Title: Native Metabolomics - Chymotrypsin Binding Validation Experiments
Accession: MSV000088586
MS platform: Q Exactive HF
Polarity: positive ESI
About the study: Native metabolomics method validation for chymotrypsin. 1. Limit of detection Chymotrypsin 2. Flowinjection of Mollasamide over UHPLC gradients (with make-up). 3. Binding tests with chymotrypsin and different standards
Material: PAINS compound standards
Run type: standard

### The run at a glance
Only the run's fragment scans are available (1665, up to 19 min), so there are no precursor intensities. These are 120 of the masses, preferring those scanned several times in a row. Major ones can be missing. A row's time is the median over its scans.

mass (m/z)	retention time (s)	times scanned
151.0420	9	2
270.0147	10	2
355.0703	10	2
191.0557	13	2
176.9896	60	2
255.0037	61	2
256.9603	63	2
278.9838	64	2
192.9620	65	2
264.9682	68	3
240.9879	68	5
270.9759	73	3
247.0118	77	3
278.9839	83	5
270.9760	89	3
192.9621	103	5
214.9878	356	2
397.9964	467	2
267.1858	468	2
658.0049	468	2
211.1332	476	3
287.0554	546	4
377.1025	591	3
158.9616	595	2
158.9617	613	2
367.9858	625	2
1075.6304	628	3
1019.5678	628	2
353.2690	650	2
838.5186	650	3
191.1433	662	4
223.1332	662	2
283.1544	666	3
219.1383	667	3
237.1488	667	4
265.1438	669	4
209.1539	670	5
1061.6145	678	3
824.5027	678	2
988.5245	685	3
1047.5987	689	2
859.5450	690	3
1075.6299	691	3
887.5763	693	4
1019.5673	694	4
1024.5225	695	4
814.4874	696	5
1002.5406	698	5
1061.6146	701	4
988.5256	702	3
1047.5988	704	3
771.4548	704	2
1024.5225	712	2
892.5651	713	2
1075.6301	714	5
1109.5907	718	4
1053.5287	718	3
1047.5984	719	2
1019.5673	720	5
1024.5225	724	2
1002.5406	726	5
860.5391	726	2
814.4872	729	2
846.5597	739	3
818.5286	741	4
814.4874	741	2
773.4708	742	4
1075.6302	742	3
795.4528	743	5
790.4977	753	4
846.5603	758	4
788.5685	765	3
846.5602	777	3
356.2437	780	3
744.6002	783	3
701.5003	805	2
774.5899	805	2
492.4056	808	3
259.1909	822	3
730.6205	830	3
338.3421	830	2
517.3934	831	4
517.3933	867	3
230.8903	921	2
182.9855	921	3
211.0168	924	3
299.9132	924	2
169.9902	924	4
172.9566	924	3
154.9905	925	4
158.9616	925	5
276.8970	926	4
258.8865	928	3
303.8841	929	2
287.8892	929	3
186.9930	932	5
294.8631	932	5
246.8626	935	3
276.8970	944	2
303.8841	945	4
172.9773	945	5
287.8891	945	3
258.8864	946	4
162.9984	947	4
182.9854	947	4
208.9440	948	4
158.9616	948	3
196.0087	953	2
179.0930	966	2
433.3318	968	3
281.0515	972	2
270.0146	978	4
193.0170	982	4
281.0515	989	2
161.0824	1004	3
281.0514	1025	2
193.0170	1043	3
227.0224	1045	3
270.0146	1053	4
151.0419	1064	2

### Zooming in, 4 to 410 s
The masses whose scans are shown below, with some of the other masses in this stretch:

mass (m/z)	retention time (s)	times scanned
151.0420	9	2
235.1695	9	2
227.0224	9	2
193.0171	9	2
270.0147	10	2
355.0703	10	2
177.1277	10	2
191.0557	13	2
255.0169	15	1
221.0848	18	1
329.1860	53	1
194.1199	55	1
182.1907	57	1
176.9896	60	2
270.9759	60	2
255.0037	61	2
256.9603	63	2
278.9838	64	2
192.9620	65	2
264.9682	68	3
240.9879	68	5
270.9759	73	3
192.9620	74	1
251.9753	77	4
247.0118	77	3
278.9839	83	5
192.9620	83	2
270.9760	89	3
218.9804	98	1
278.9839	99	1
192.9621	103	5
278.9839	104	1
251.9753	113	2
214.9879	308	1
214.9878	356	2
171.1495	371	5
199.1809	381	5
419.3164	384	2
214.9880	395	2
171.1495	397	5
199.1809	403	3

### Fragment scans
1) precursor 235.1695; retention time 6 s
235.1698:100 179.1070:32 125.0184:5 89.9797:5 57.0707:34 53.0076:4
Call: Likely formula C15H22O2 ([M+H]+, ion C15H23O2+). Estimated probability 0.92.
Fragment ions:
235.1698 C15H23O2+ precursor
179.1070 C11H15O2+ (loss of C4H8)
57.0707 C4H9+
Structure candidates for C15H22O2 [M+H]+, most likely first:
3,5-Ditert-butyl-4-hydroxybenzaldehyde, CC(C)(C)c1cc(C=O)cc(C(C)(C)C)c1O: 0.41
3,5-Di-tert-butylsalicylaldehyde, CC(C)(C)c1cc(C=O)c(O)c(C(C)(C)C)c1: 0.06
something else: 0.53

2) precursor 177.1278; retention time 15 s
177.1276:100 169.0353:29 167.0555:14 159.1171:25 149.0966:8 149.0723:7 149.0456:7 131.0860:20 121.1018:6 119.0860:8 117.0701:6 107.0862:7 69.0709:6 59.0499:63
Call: Likely formula C12H16O ([M+H]+, ion C12H17O+). Estimated probability 0.80.
Fragment ions:
177.1276 C12H17O+ precursor
159.1171 C12H15+ (loss of H2O)
149.0966 C10H13O+ (loss of C2H4)
131.0860 C10H11+ (loss of C2H6O)
121.1018 C9H13+ (loss of C3H4O)
119.0860 C9H11+ (loss of C3H6O)
117.0701 C9H9+ (loss of C3H8O)
107.0862 C8H11+ (loss of C4H6O)
69.0709 C5H9+
59.0499 C3H7O+

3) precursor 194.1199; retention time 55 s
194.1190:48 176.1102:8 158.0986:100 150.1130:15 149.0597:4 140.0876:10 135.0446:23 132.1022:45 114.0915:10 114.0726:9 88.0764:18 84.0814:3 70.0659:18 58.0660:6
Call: Mass differences fit 2 H2O to 158.0986, 3 H2O to 140.0876. Low-mass fragments fit 132.1022 C6H14NO2+, 88.0764 C4H10NO+.

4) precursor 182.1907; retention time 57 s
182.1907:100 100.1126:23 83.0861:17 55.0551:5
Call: The ion is C12H24N+. Estimated probability 1.00.
Fragment ions:
182.1907 C12H24N+ precursor
100.1126 C6H14N+ (loss of C6H10)
83.0861 C6H11+ (loss of C6H13N)
55.0551 C4H7+

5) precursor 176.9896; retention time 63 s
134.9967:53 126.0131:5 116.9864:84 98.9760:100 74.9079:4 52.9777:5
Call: Likely inorganic or metal-containing ion. Estimated probability 0.80.

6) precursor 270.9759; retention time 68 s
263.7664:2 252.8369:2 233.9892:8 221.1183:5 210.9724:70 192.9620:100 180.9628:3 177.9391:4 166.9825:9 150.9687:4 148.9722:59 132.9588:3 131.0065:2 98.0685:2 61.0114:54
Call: Likely inorganic or metal-containing ion. Estimated probability 0.80.

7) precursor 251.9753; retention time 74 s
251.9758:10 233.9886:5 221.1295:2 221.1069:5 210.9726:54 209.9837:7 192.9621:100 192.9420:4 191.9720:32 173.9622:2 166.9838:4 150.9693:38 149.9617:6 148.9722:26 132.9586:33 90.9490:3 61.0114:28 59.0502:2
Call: Likely inorganic or metal-containing ion. Estimated probability 0.80.

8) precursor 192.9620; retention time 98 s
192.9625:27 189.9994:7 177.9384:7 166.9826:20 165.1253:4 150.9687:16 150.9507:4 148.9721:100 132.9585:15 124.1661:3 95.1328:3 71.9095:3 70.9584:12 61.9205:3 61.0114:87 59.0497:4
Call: Likely inorganic or metal-containing ion. Estimated probability 0.80.

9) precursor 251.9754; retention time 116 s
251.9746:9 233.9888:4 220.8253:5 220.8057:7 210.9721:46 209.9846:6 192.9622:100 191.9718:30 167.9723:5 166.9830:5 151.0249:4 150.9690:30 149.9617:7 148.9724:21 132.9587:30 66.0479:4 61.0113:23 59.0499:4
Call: Likely inorganic or metal-containing ion. Estimated probability 0.80.

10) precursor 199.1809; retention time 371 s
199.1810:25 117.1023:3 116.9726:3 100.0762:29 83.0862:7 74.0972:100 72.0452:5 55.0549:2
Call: Likely formula C11H22N2O ([M+H]+, ion C11H23N2O+). Estimated probability 0.96. Class: Organic carbonic acids and derivatives.
Fragment ions:
199.1810 C11H23N2O+ precursor
100.0762 C5H10NO+ (loss of C6H13N)
83.0862 C6H11+
74.0972 C4H12N+
72.0452 C3H6NO+
Structure candidates for C11H22N2O [M+H]+, most likely first:
3-cyclohexyl-1,1-diethylurea, CCN(CC)C(=O)NC1CCCCC1: 0.20
something else: 0.80

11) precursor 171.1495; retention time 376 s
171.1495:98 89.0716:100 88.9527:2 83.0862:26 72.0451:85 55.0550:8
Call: Likely formula C9H18N2O ([M+H]+, ion C9H19N2O+). Estimated probability 0.91.
Fragment ions:
171.1495 C9H19N2O+ precursor
89.0716 C3H9N2O+ (loss of C6H10)
83.0862 C6H11+ (loss of C3H8N2O)
72.0451 C3H6NO+ (loss of C6H13N)
55.0550 C4H7+
Structure candidates for C9H18N2O [M+H]+, most likely first:
3-Cyclohexyl-1,1-dimethylurea, CN(C)C(=O)NC1CCCCC1: 0.24
something else: 0.76

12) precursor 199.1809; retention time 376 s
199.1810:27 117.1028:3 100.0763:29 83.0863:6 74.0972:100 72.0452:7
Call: Likely formula C11H22N2O ([M+H]+, ion C11H23N2O+). Estimated probability 0.96.
Fragment ions:
199.1810 C11H23N2O+ precursor
100.0763 C5H10NO+ (loss of C6H13N)
83.0863 C6H11+
74.0972 C4H12N+
72.0452 C3H6NO+
Structure candidates for C11H22N2O [M+H]+, most likely first:
3-cyclohexyl-1,1-diethylurea, CCN(CC)C(=O)NC1CCCCC1: 0.20
something else: 0.80

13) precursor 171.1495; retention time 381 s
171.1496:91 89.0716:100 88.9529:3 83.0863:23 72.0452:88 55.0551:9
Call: Likely formula C9H18N2O ([M+H]+, ion C9H19N2O+). Estimated probability 0.90.
Fragment ions:
171.1496 C9H19N2O+ precursor
89.0716 C3H9N2O+ (loss of C6H10)
83.0863 C6H11+ (loss of C3H8N2O)
72.0452 C3H6NO+ (loss of C6H13N)
55.0551 C4H7+
Structure candidates for C9H18N2O [M+H]+, most likely first:
3-Cyclohexyl-1,1-dimethylurea, CN(C)C(=O)NC1CCCCC1: 0.24
something else: 0.76

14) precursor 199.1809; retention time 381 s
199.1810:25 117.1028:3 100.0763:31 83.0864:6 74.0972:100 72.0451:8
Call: Likely formula C11H22N2O ([M+H]+, ion C11H23N2O+). Estimated probability 0.96. Class: Organic carbonic acids and derivatives.
Fragment ions:
199.1810 C11H23N2O+ precursor
100.0763 C5H10NO+ (loss of C6H13N)
83.0864 C6H11+
74.0972 C4H12N+
72.0451 C3H6NO+
Structure candidates for C11H22N2O [M+H]+, most likely first:
3-cyclohexyl-1,1-diethylurea, CCN(CC)C(=O)NC1CCCCC1: 0.20
something else: 0.80

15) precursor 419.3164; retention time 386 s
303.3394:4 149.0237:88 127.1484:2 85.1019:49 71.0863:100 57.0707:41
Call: Best formula C26H42O4 as [M+H]+; not identified further.
Fragment ions:
149.0237 C8H5O3+
85.1019 C6H13+
71.0863 C5H11+
57.0707 C4H9+

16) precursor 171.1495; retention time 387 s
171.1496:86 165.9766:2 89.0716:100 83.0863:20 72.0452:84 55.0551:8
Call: Likely formula C9H18N2O ([M+H]+, ion C9H19N2O+). Estimated probability 0.90.
Fragment ions:
171.1496 C9H19N2O+ precursor
89.0716 C3H9N2O+ (loss of C6H10)
83.0863 C6H11+ (loss of C3H8N2O)
72.0452 C3H6NO+ (loss of C6H13N)
55.0551 C4H7+
Structure candidates for C9H18N2O [M+H]+, most likely first:
3-Cyclohexyl-1,1-dimethylurea, CN(C)C(=O)NC1CCCCC1: 0.24
something else: 0.76

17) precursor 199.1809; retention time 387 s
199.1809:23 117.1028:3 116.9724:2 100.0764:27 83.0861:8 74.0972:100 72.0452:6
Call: Likely formula C11H22N2O ([M+H]+, ion C11H23N2O+). Estimated probability 0.96. Class: Organic carbonic acids and derivatives.
Fragment ions:
199.1809 C11H23N2O+ precursor
100.0764 C5H10NO+ (loss of C6H13N)
83.0861 C6H11+
74.0972 C4H12N+
72.0452 C3H6NO+
Structure candidates for C11H22N2O [M+H]+, most likely first:
3-cyclohexyl-1,1-diethylurea, CCN(CC)C(=O)NC1CCCCC1: 0.20
something else: 0.80

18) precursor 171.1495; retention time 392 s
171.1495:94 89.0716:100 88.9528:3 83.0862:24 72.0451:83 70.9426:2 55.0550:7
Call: Likely formula C9H18N2O ([M+H]+, ion C9H19N2O+). Estimated probability 0.90.
Fragment ions:
171.1495 C9H19N2O+ precursor
89.0716 C3H9N2O+ (loss of C6H10)
83.0862 C6H11+ (loss of C3H8N2O)
72.0451 C3H6NO+ (loss of C6H13N)
55.0550 C4H7+
Structure candidates for C9H18N2O [M+H]+, most likely first:
3-Cyclohexyl-1,1-dimethylurea, CN(C)C(=O)NC1CCCCC1: 0.24
something else: 0.76

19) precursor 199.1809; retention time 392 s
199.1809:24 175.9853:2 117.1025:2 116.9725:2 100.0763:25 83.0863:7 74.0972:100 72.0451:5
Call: Likely formula C11H22N2O ([M+H]+, ion C11H23N2O+). Estimated probability 0.96.
Fragment ions:
199.1809 C11H23N2O+ precursor
100.0763 C5H10NO+ (loss of C6H13N)
83.0863 C6H11+
74.0972 C4H12N+
72.0451 C3H6NO+
Structure candidates for C11H22N2O [M+H]+, most likely first:
3-cyclohexyl-1,1-diethylurea, CCN(CC)C(=O)NC1CCCCC1: 0.20
something else: 0.80

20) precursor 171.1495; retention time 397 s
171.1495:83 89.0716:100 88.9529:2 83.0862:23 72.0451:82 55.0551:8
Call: Likely formula C9H18N2O ([M+H]+, ion C9H19N2O+). Estimated probability 0.91.
Fragment ions:
171.1495 C9H19N2O+ precursor
89.0716 C3H9N2O+ (loss of C6H10)
83.0862 C6H11+ (loss of C3H8N2O)
72.0451 C3H6NO+ (loss of C6H13N)
55.0551 C4H7+
Structure candidates for C9H18N2O [M+H]+, most likely first:
3-Cyclohexyl-1,1-dimethylurea, CN(C)C(=O)NC1CCCCC1: 0.24
something else: 0.76

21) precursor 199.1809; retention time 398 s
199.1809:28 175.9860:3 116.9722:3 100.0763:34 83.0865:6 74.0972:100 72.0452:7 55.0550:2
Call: Likely formula C11H22N2O ([M+H]+, ion C11H23N2O+). Estimated probability 0.96. Class: Organic carbonic acids and derivatives.
Fragment ions:
199.1809 C11H23N2O+ precursor
100.0763 C5H10NO+ (loss of C6H13N)
83.0865 C6H11+
74.0972 C4H12N+
72.0452 C3H6NO+
Structure candidates for C11H22N2O [M+H]+, most likely first:
3-cyclohexyl-1,1-diethylurea, CCN(CC)C(=O)NC1CCCCC1: 0.20
something else: 0.80

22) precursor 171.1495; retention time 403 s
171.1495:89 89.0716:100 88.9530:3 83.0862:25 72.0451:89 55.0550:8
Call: Likely formula C9H18N2O ([M+H]+, ion C9H19N2O+). Estimated probability 0.90.
Fragment ions:
171.1495 C9H19N2O+ precursor
89.0716 C3H9N2O+ (loss of C6H10)
83.0862 C6H11+ (loss of C3H8N2O)
72.0451 C3H6NO+ (loss of C6H13N)
55.0550 C4H7+
Structure candidates for C9H18N2O [M+H]+, most likely first:
3-Cyclohexyl-1,1-dimethylurea, CN(C)C(=O)NC1CCCCC1: 0.24
something else: 0.76

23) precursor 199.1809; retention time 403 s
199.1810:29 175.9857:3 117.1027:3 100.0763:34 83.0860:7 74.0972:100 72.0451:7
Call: Likely formula C11H22N2O ([M+H]+, ion C11H23N2O+). Estimated probability 0.96. Class: Organic carbonic acids and derivatives.
Fragment ions:
199.1810 C11H23N2O+ precursor
100.0763 C5H10NO+ (loss of C6H13N)
83.0860 C6H11+
74.0972 C4H12N+
72.0451 C3H6NO+
Structure candidates for C11H22N2O [M+H]+, most likely first:
3-cyclohexyl-1,1-diethylurea, CCN(CC)C(=O)NC1CCCCC1: 0.20
something else: 0.80

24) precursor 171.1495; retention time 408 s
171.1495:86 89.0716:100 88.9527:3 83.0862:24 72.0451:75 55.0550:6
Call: Likely formula C9H18N2O ([M+H]+, ion C9H19N2O+). Estimated probability 0.90.
Fragment ions:
171.1495 C9H19N2O+ precursor
89.0716 C3H9N2O+ (loss of C6H10)
83.0862 C6H11+ (loss of C3H8N2O)
72.0451 C3H6NO+ (loss of C6H13N)
55.0550 C4H7+
Structure candidates for C9H18N2O [M+H]+, most likely first:
3-Cyclohexyl-1,1-dimethylurea, CN(C)C(=O)NC1CCCCC1: 0.24
something else: 0.76

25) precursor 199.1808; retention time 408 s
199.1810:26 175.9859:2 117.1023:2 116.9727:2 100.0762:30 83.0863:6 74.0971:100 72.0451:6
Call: Likely formula C11H22N2O ([M+H]+, ion C11H23N2O+). Estimated probability 0.96.
Fragment ions:
199.1810 C11H23N2O+ precursor
100.0762 C5H10NO+ (loss of C6H13N)
83.0863 C6H11+
74.0971 C4H12N+
72.0451 C3H6NO+
Structure candidates for C11H22N2O [M+H]+, most likely first:
3-cyclohexyl-1,1-diethylurea, CCN(CC)C(=O)NC1CCCCC1: 0.20
something else: 0.80

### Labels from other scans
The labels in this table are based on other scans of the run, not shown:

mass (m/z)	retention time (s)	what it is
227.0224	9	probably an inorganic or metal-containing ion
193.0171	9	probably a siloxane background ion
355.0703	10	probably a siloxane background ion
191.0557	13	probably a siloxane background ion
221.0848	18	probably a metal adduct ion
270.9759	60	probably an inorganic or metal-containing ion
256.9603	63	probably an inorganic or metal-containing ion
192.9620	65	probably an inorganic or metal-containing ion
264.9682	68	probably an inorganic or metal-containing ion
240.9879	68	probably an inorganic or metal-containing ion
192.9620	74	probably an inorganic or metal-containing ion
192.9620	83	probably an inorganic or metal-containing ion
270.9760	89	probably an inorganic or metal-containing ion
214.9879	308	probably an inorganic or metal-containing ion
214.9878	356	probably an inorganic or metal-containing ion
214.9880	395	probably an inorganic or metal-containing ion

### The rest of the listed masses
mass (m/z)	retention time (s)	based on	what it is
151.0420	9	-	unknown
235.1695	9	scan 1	probably C15H22O2 [M+H]+
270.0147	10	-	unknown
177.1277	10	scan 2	probably C12H16O [M+H]+
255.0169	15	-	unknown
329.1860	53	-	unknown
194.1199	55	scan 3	unknown
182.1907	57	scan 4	C12H24N+
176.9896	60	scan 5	probably an inorganic or metal-containing ion
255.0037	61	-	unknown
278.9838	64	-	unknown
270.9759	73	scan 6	probably an inorganic or metal-containing ion
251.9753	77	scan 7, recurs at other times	probably an inorganic or metal-containing ion (perhaps background, or a peak's tail)
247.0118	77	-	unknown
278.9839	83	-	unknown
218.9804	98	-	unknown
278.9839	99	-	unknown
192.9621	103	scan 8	probably an inorganic or metal-containing ion
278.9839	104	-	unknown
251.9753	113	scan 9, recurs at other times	probably an inorganic or metal-containing ion (perhaps background, or a peak's tail)
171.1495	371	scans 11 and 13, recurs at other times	probably C9H18N2O [M+H]+ (perhaps background, or a peak's tail)
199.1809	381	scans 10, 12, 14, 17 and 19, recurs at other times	probably C11H22N2O [M+H]+ (perhaps background, or a peak's tail)
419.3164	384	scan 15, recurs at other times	probably C26H42O4 [M+H]+ (perhaps background, or a peak's tail)
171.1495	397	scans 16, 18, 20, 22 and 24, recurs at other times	probably C9H18N2O [M+H]+ (perhaps background, or a peak's tail)
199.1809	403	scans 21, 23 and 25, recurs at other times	probably C11H22N2O [M+H]+ (perhaps background, or a peak's tail)